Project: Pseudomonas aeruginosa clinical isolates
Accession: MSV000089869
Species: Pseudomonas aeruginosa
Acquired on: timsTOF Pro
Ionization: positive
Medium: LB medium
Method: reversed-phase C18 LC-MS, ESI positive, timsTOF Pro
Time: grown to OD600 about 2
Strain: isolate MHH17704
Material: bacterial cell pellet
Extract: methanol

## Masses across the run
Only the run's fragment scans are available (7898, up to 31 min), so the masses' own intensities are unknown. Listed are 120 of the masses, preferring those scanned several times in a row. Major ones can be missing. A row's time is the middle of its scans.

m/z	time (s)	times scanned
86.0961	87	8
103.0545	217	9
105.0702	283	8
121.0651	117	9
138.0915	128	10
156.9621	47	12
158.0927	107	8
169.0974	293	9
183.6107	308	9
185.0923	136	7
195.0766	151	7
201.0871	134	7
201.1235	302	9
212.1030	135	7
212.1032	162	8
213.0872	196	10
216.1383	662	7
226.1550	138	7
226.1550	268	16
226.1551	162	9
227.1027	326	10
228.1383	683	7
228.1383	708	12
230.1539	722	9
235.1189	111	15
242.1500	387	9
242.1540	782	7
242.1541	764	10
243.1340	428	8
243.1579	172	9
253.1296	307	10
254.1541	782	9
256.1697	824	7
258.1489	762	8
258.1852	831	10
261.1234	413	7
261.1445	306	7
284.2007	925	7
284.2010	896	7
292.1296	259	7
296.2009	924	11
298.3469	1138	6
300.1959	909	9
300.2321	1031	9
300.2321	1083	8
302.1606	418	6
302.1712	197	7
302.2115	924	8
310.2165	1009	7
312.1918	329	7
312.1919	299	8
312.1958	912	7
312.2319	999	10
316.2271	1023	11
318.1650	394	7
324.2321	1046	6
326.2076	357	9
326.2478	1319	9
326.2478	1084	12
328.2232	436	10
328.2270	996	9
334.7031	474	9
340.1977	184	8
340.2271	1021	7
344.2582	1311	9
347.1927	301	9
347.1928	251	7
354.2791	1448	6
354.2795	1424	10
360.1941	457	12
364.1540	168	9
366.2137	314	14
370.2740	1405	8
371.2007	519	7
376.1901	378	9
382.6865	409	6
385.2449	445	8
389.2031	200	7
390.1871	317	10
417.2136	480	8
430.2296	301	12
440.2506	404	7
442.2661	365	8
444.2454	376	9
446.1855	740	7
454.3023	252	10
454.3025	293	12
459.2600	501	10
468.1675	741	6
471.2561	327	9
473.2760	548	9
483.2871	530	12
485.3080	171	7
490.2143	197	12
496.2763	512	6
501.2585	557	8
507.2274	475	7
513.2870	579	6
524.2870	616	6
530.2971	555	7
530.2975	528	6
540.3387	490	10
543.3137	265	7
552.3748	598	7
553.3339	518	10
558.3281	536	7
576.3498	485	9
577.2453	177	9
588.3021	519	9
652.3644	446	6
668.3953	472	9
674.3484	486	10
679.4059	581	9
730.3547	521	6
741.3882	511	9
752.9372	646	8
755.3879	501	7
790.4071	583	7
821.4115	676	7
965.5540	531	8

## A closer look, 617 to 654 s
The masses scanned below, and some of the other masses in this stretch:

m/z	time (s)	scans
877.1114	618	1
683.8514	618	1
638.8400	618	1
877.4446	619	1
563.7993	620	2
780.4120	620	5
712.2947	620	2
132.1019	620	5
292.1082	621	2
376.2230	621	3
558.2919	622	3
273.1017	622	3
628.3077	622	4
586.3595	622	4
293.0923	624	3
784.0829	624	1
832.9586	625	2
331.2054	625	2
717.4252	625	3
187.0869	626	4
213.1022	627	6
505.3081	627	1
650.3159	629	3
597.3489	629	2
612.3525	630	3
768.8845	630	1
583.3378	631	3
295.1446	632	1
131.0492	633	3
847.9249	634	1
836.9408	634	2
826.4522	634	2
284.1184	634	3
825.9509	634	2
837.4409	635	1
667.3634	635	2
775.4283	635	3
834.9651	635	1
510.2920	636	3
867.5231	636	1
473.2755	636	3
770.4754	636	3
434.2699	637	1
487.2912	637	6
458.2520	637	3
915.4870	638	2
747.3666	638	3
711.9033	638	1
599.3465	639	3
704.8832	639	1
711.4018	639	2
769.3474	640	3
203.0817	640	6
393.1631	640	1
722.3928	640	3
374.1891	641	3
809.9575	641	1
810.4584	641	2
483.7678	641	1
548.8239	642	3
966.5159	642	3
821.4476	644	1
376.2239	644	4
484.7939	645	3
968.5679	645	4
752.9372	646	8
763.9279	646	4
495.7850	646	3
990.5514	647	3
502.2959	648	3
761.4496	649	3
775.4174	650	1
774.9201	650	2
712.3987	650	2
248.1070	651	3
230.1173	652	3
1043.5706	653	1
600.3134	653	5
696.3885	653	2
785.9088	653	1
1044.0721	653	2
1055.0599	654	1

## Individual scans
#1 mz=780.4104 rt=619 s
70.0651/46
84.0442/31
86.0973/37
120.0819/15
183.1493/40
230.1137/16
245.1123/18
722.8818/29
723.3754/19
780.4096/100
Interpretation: By mass alone: 84.0442 C4H6NO+, 70.0651 C4H8N+.

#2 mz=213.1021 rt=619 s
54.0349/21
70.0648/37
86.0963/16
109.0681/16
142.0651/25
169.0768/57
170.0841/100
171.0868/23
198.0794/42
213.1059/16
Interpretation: Ion C13H13N2O+, likely [M+H]+ of C13H12N2O; structure open.
Peak assignments: 54.0349 C3H4N+ loss of C10H9NO; 70.0648 C4H8N+ loss of C9H5NO; 142.0651 C10H8N+ loss of C3H5NO; 169.0768 C11H9N2+ loss of C2H4O; 170.0841 C11H10N2+•; 198.0794 C12H10N2O+•
Candidates for C13H12N2O [M+H]+, with the chance of each: Harmine, COc1ccc2c(c1)[nH]c1c(C)nccc12, p=0.25; 6-Methoxyharman, COc1ccc2[nH]c3c(C)nccc3c2c1, p=0.10; 7-methoxy-1-methyl-2H-pyrido[3,4-b]indole, COc1ccc2c3cc[nH]c(C)c-3nc2c1, p=0.08; none of these, p=0.57

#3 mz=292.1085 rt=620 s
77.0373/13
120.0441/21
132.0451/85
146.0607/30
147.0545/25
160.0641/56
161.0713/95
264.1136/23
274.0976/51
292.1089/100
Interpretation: Ion C17H14N3O2+, likely [M+H]+ of C17H13N3O2; structure open. Class: Diazanaphthalenes.
Peak assignments: 120.0441 C7H6NO+ loss of C10H8N2O; 132.0451 C8H6NO+ loss of C9H8N2O; 146.0607 C9H8NO+ loss of C8H6N2O; 160.0641 C9H8N2O+•; 161.0713 C9H9N2O+ loss of C8H5NO; 264.1136 C16H14N3O+ loss of CO; 274.0976 C17H12N3O+ loss of H2O; 292.1089 precursor
Candidates for C17H13N3O2 [M+H]+, with the chance of each: O=C1Nc2ccccc2C1Cc1nc2ccccc2c(=O)[nH]1 (in silico), p=0.13; O=c1c2ccccc2nc2n1C1Nc3ccccc3C1(O)C2, p=0.08; none of these, p=0.79

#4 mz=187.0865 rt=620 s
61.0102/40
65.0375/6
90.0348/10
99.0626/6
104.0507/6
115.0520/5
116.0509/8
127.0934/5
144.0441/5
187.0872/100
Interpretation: Best ion formula, uncertain: C11H11N2O+.

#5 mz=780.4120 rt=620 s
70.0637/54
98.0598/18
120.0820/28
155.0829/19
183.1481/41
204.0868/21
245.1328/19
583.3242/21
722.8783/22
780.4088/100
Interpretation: By mass alone: 98.0598 C5H8NO+.

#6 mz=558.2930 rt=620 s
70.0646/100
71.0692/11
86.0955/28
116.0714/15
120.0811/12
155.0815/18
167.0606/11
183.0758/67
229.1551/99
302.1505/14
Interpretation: Ion C28H40N5O7+, likely [M+H]+ of C28H39N5O7; structure open.
Peak assignments: 70.0646 C4H8N+; 116.0714 C5H10NO2+; 120.0811 C8H10N+; 155.0815 C7H11N2O2+; 167.0606 C11H7N2+; 183.0758 C8H11N2O3+; 229.1551 C11H21N2O3+; 302.1505 C16H20N3O3+

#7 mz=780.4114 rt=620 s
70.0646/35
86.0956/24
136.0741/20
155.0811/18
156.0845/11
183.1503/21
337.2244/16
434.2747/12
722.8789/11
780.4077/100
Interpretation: By mass alone: 70.0646 C4H8N+.

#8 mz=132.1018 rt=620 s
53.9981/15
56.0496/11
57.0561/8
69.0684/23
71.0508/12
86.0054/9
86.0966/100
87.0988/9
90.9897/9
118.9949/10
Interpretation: Ion C6H14NO2+, likely [M+H]+ of C6H13NO2; structure open. Class: Carboxylic acids and derivatives. A better scan would help confirm this.
Peak assignments: 56.0496 C3H6N+ loss of C3H8O2; 86.0966 C5H12N+ loss of CH2O2
Candidates for C6H13NO2 [M+H]+, with the chance of each: Leucine, CC(C)CC(N)C(=O)O, p=0.47; Isoleucine, CCC(C)C(N)C(=O)O, p=0.07; none of these, p=0.46

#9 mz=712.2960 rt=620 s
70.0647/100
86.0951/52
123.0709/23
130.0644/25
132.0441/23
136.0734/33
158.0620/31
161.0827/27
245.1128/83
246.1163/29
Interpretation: By mass alone: 161.0827 C8H9N4+, 70.0647 C4H8N+.

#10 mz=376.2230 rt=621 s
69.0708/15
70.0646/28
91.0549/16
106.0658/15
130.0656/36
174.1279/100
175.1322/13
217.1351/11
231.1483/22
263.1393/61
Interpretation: Best ion formula, uncertain: C20H30N3O4+.
Peak assignments: 69.0708 C5H9+; 70.0646 C4H8N+; 91.0549 C7H7+; 106.0658 C7H8N+; 130.0656 C9H8N+; 174.1279 C12H16N+; 263.1393 C14H19N2O3+ loss of C6H11NO

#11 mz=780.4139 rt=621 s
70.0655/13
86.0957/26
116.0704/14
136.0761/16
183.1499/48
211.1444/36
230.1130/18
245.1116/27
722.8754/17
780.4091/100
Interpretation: By mass alone: 136.0761 C8H10NO+, 116.0704 C5H10NO2+, 70.0655 C4H8N+.

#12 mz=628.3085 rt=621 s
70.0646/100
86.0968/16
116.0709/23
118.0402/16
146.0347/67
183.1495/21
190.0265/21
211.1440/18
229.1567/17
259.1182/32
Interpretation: By mass alone: 146.0347 C7H4N3O+, 118.0402 C6H4N3+, 116.0709 C5H10NO2+, 86.0968 C5H12N+.

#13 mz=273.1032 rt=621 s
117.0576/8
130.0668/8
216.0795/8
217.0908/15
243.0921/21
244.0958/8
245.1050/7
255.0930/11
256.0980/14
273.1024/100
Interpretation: Best ion formula, uncertain: C18H13N2O+. A better scan would help confirm this.

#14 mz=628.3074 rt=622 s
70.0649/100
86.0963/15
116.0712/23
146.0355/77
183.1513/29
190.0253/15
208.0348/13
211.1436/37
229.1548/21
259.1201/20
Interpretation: By mass alone: 116.0712 C5H10NO2+, 86.0963 C5H12N+, 70.0649 C4H8N+.

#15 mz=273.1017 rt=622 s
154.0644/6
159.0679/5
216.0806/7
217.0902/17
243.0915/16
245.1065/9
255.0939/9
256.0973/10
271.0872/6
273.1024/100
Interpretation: Ion C18H13N2O+, likely [M+H]+ of C18H12N2O; structure open.

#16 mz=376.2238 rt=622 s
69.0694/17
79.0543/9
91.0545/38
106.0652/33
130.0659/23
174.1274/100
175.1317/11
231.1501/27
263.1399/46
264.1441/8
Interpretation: Best ion formula, uncertain: C20H30N3O4+. Class: Carboxylic acids and derivatives.
Peak assignments: 69.0694 C5H9+; 79.0543 C6H7+; 91.0545 C7H7+; 106.0652 C7H8N+; 130.0659 C9H8N+; 174.1274 C12H16N+; 231.1501 C14H19N2O+ loss of C6H11NO3; 263.1399 C14H19N2O3+ loss of C6H11NO

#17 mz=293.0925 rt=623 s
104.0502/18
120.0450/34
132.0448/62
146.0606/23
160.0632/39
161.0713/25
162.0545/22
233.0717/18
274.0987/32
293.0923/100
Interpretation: Ion C17H13N2O3+, likely [M+H]+ of C17H12N2O3; structure open.
Peak assignments: 104.0502 C7H6N+ loss of C10H7NO3; 120.0450 C7H6NO+ loss of C10H7NO2; 132.0448 C8H6NO+ loss of C9H7NO2; 146.0606 C9H8NO+ loss of C8H5NO2; 160.0632 C9H8N2O+•; 161.0713 C9H9N2O+ loss of C8H4O2; 162.0545 C9H8NO2+ loss of C8H5NO; 233.0717 C15H9N2O+ loss of C2H4O2; 293.0923 precursor
Candidates for C17H12N2O3 [M+H]+, with the chance of each: O=C1CC2(O)c3ccccc3N3C(=O)c4ccccc4N1C32, p=0.07; 3-(1,2-benzoxazol-3-yl)-1-phenylpyrrolidine-2,5-dione, O=C1CC(c2noc3ccccc23)C(=O)N1c1ccccc1, p=0.05; none of these, p=0.88

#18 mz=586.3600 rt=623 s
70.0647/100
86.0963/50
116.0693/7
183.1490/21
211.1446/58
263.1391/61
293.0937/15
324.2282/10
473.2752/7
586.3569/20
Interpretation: Ion C31H48N5O6+, likely [M+H]+ of C31H47N5O6; structure open.
Peak assignments: 70.0647 C4H8N+; 86.0963 C5H12N+; 183.1490 C10H19N2O+; 211.1446 C11H19N2O2+; 263.1391 C14H19N2O3+; 324.2282 C17H30N3O3+; 473.2752 C25H37N4O5+ loss of C6H11NO; 586.3569 precursor
Candidates for C31H47N5O6 [M+H]+, with the chance of each: CC(C)CC(N)C(=O)N1CCCC1C(=O)NC(CC(C)C)C(=O)N1CCCC1C(=O)NC(Cc1ccccc1)C(=O)O, p=0.27; CCC(C)C(NC(=O)C1CCCN1C(=O)C(N)CC(C)C)C(=O)N1CCCC1C(=O)NC(Cc1ccccc1)C(=O)O (in silico), p=0.06; CCC(C)C(N)C(=O)N1CCCC1C(=O)NC(CC(C)C)C(=O)N1CCCC1C(=O)NC(Cc1ccccc1)C(=O)O (in silico), p=0.03; none of these, p=0.64

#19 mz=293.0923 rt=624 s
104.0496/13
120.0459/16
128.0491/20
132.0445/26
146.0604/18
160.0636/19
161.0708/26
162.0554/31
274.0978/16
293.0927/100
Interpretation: Ion formula C17H13N2O3+; adduct and structure open.
Peak assignments: 104.0496 C7H6N+ loss of C10H7NO3; 128.0491 C9H6N+ loss of C8H7NO3; 132.0445 C8H6NO+ loss of C9H7NO2; 146.0604 C9H8NO+ loss of C8H5NO2; 160.0636 C9H8N2O+•; 161.0708 C9H9N2O+ loss of C8H4O2; 162.0554 C9H8NO2+ loss of C8H5NO; 293.0927 precursor

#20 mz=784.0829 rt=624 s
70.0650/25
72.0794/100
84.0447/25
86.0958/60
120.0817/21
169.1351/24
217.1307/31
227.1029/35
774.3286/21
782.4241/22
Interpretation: By mass alone: 84.0447 C4H6NO+, 70.0650 C4H8N+.

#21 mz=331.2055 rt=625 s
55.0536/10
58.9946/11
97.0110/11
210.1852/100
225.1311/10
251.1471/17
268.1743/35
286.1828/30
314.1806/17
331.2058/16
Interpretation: Ion formula C16H31N2O3S+; adduct and structure open. Class: Carboxylic acids and derivatives.
Peak assignments: 55.0536 C4H7+; 58.9946 C2H3S+; 97.0110 C5H5S+; 210.1852 C13H24NO+ loss of C3H7NO2S; 225.1311 C13H21OS+ loss of C3H10N2O2; 251.1471 C15H23OS+; 268.1743 C15H26NOS+ loss of CH5NO2; 331.2058 precursor

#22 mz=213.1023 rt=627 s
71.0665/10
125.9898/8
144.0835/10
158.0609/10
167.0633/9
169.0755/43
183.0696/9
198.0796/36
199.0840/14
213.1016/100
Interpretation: Ion C13H13N2O+, likely [M+H]+ of C13H12N2O; structure open.
Peak assignments: 158.0609 C10H8NO+ loss of C3H5N; 169.0755 C11H9N2+ loss of C2H4O; 198.0796 C12H10N2O+•; 213.1016 precursor
Candidates for C13H12N2O [M+H]+, with the chance of each: Harmine, COc1ccc2c(c1)[nH]c1c(C)nccc12, p=0.25; 6-Methoxyharman, COc1ccc2[nH]c3c(C)nccc3c2c1, p=0.11; 7-methoxy-1-methyl-2H-pyrido[3,4-b]indole, COc1ccc2c3cc[nH]c(C)c-3nc2c1, p=0.07; none of these, p=0.57

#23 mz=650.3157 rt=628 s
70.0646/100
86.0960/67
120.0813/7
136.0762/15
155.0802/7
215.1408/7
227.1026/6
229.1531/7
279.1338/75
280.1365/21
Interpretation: Best ion formula, uncertain: C34H44N5O8+.
Peak assignments: 70.0646 C4H8N+; 86.0960 C5H12N+; 120.0813 C8H10N+; 136.0762 C8H10NO+; 227.1026 C10H15N2O4+; 279.1338 C14H19N2O4+

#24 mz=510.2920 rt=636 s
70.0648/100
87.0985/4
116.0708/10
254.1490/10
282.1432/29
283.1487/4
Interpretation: Ion C24H40N5O7+, likely [M+H]+ of C24H39N5O7; structure open. Class: Polypeptides.
Peak assignments: 70.0648 C4H8N+; 116.0708 C5H10NO2+
Candidates for C24H39N5O7 [M+H]+, with the chance of each: CCC(C)C(NC(=O)C1CCCN1C(=O)C(CO)NC(=O)C1CCCN1)C(=O)N1CCCC1C(=O)O (in silico), p=0.16; CCC(C)C(NC(=O)C1CCCN1C(=O)C1CCCN1C(=O)C(N)CO)C(=O)N1CCCC1C(=O)O (in silico), p=0.05; none of these, p=0.79

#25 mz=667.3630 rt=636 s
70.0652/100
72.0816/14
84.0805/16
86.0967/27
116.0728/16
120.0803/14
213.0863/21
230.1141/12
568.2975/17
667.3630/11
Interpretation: By mass alone: 86.0967 C5H12N+, 84.0805 C5H10N+, 70.0652 C4H8N+.

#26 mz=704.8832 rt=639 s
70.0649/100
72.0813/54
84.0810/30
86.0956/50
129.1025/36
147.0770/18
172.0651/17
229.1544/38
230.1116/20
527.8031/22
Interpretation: By mass alone: 147.0770 C5H11N2O3+, 129.1025 C6H13N2O+, 84.0810 C5H10N+, 72.0813 C4H10N+, 70.0649 C4H8N+.

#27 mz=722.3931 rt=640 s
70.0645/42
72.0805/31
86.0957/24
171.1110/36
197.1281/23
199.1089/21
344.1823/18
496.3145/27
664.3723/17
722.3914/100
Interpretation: By mass alone: 72.0805 C4H10N+.

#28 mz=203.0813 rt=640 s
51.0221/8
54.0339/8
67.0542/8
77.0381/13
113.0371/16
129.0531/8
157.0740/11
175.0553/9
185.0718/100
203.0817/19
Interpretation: [M+H]+ of C11H10N2O2, probably Vasicinone, O=c1c2ccccc2nc2n1CCC2O. Class: Diazanaphthalenes. A better scan would help confirm this.
Peak assignments: 51.0221 C4H3+ loss of C7H8N2O2; 54.0339 C3H4N+ loss of C8H7NO2; 67.0542 C5H7+ loss of C6H4N2O2; 77.0381 C6H5+ phenyl; 185.0718 C11H9N2O+ loss of H2O; 203.0817 precursor
Candidates for C11H10N2O2 [M+H]+, with the chance of each: Vasicinone, O=c1c2ccccc2nc2n1CCC2O, p=0.83; none of these, p=0.17

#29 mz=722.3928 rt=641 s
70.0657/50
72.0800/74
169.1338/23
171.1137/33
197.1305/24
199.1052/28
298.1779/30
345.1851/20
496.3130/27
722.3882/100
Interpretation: By mass alone: 169.1338 C9H17N2O+, 70.0657 C4H8N+.

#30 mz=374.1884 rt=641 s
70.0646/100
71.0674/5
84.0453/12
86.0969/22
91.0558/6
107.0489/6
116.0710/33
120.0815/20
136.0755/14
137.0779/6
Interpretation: By mass alone: 136.0755 C8H10NO+, 120.0815 C8H10N+, 116.0710 C5H10NO2+, 86.0969 C5H12N+.

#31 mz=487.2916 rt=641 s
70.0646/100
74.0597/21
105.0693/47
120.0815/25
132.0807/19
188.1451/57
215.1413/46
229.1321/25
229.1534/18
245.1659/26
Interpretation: By mass alone: 132.0807 C9H10N+, 120.0815 C8H10N+, 74.0597 C3H8NO+, 70.0646 C4H8N+.

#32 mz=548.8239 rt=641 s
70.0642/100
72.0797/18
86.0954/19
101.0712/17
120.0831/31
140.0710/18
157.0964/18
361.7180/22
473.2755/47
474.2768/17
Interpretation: By mass alone: 140.0710 C7H10NO2+, 101.0712 C4H9N2O+.

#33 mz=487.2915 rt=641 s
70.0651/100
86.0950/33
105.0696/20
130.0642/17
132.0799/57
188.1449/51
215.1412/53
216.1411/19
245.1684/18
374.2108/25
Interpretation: Best ion formula, uncertain: C26H39N4O5+.
Peak assignments: 70.0651 C4H8N+; 105.0696 C8H9+; 215.1412 C13H17N3+•

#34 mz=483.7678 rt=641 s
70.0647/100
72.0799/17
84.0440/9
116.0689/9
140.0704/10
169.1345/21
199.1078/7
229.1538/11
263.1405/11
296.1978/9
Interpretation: By mass alone: 140.0704 C7H10NO2+, 84.0440 C4H6NO+, 70.0647 C4H8N+.

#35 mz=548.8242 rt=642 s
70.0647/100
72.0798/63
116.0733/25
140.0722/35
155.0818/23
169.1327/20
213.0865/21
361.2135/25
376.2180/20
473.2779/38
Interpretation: By mass alone: 155.0818 C7H11N2O2+, 70.0647 C4H8N+.

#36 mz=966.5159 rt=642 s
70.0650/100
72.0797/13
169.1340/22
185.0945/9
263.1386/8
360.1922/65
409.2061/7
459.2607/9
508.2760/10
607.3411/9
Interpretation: By mass alone: 169.1340 C9H17N2O+, 70.0650 C4H8N+.

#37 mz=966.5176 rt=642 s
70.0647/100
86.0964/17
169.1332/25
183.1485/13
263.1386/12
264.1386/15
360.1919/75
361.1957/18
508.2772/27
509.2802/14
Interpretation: By mass alone: 86.0964 C5H12N+, 70.0647 C4H8N+.

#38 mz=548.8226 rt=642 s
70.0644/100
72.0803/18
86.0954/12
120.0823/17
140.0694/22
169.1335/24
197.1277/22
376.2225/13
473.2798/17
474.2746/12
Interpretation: By mass alone: 169.1335 C9H17N2O+, 72.0803 C4H10N+.

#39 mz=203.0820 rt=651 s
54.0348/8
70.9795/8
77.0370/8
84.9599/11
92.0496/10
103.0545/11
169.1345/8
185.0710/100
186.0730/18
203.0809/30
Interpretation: Best ion formula, uncertain: C11H11N2O2+.
Peak assignments: 54.0348 C3H4N+ loss of C8H7NO2; 92.0496 C6H6N+ loss of C5H5NO2; 103.0545 C8H7+ loss of C3H4N2O2; 185.0710 C11H9N2O+ loss of H2O; 203.0809 precursor
Candidates for C11H10N2O2 [M+H]+, with the chance of each: Vasicinone, O=c1c2ccccc2nc2n1CCC2O, p=0.10; none of these, p=0.90

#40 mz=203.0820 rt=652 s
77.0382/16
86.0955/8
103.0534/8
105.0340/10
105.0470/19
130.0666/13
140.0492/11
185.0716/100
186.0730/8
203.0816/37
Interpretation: [M+H]+ of C11H10N2O2, probably Vasicinone, O=c1c2ccccc2nc2n1CCC2O. Class: Diazanaphthalenes.
Peak assignments: 77.0382 C6H5+ phenyl; 103.0534 C8H7+ loss of C3H4N2O2; 105.0340 C7H5O+ loss of C4H6N2O; 140.0492 C10H6N+ loss of CH5NO2; 185.0716 C11H9N2O+ loss of H2O; 203.0816 precursor
Candidates for C11H10N2O2 [M+H]+, with the chance of each: Vasicinone, O=c1c2ccccc2nc2n1CCC2O, p=0.80; none of these, p=0.20

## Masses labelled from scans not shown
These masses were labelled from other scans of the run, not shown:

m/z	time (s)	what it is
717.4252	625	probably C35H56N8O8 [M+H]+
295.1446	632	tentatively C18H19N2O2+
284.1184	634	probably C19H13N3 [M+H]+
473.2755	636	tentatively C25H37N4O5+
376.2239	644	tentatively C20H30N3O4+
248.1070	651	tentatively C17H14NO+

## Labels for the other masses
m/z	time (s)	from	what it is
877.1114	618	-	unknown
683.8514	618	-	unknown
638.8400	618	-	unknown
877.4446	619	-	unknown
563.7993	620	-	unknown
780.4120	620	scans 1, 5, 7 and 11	unknown
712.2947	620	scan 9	unknown
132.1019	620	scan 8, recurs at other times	probably C6H13NO2 [M+H]+ (perhaps background, or a peak's tail)
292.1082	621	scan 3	probably C17H13N3O2 [M+H]+
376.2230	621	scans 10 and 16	tentatively C20H30N3O4+
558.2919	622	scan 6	probably C28H39N5O7 [M+H]+
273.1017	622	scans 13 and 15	probably C18H12N2O [M+H]+
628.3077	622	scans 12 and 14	unknown
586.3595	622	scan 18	probably C31H47N5O6 [M+H]+
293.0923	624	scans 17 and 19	probably C17H12N2O3 [M+H]+
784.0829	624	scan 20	unknown
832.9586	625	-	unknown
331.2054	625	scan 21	C16H31N2O3S+
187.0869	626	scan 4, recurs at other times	tentatively C11H11N2O+ (perhaps background, or a peak's tail)
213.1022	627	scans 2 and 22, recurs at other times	probably C13H12N2O [M+H]+ (perhaps background, or a peak's tail)
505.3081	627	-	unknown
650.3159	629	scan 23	tentatively C34H44N5O8+
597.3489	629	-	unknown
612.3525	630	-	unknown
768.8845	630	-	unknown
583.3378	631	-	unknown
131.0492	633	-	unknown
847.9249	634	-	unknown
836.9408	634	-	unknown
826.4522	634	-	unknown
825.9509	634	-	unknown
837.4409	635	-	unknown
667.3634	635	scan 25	unknown
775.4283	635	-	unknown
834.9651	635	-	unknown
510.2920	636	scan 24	probably C24H39N5O7 [M+H]+
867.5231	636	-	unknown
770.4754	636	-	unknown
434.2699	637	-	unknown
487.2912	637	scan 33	tentatively C26H39N4O5+
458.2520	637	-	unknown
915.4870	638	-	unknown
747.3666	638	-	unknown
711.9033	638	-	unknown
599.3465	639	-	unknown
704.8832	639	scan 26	unknown
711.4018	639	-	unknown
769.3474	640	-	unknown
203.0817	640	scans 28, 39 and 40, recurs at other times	likely Vasicinone, C11H10N2O2 [M+H]+ (perhaps background, or a peak's tail)
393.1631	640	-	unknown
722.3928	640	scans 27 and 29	unknown
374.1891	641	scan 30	unknown
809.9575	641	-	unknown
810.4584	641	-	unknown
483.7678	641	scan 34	unknown
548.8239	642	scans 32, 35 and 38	unknown
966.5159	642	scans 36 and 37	unknown
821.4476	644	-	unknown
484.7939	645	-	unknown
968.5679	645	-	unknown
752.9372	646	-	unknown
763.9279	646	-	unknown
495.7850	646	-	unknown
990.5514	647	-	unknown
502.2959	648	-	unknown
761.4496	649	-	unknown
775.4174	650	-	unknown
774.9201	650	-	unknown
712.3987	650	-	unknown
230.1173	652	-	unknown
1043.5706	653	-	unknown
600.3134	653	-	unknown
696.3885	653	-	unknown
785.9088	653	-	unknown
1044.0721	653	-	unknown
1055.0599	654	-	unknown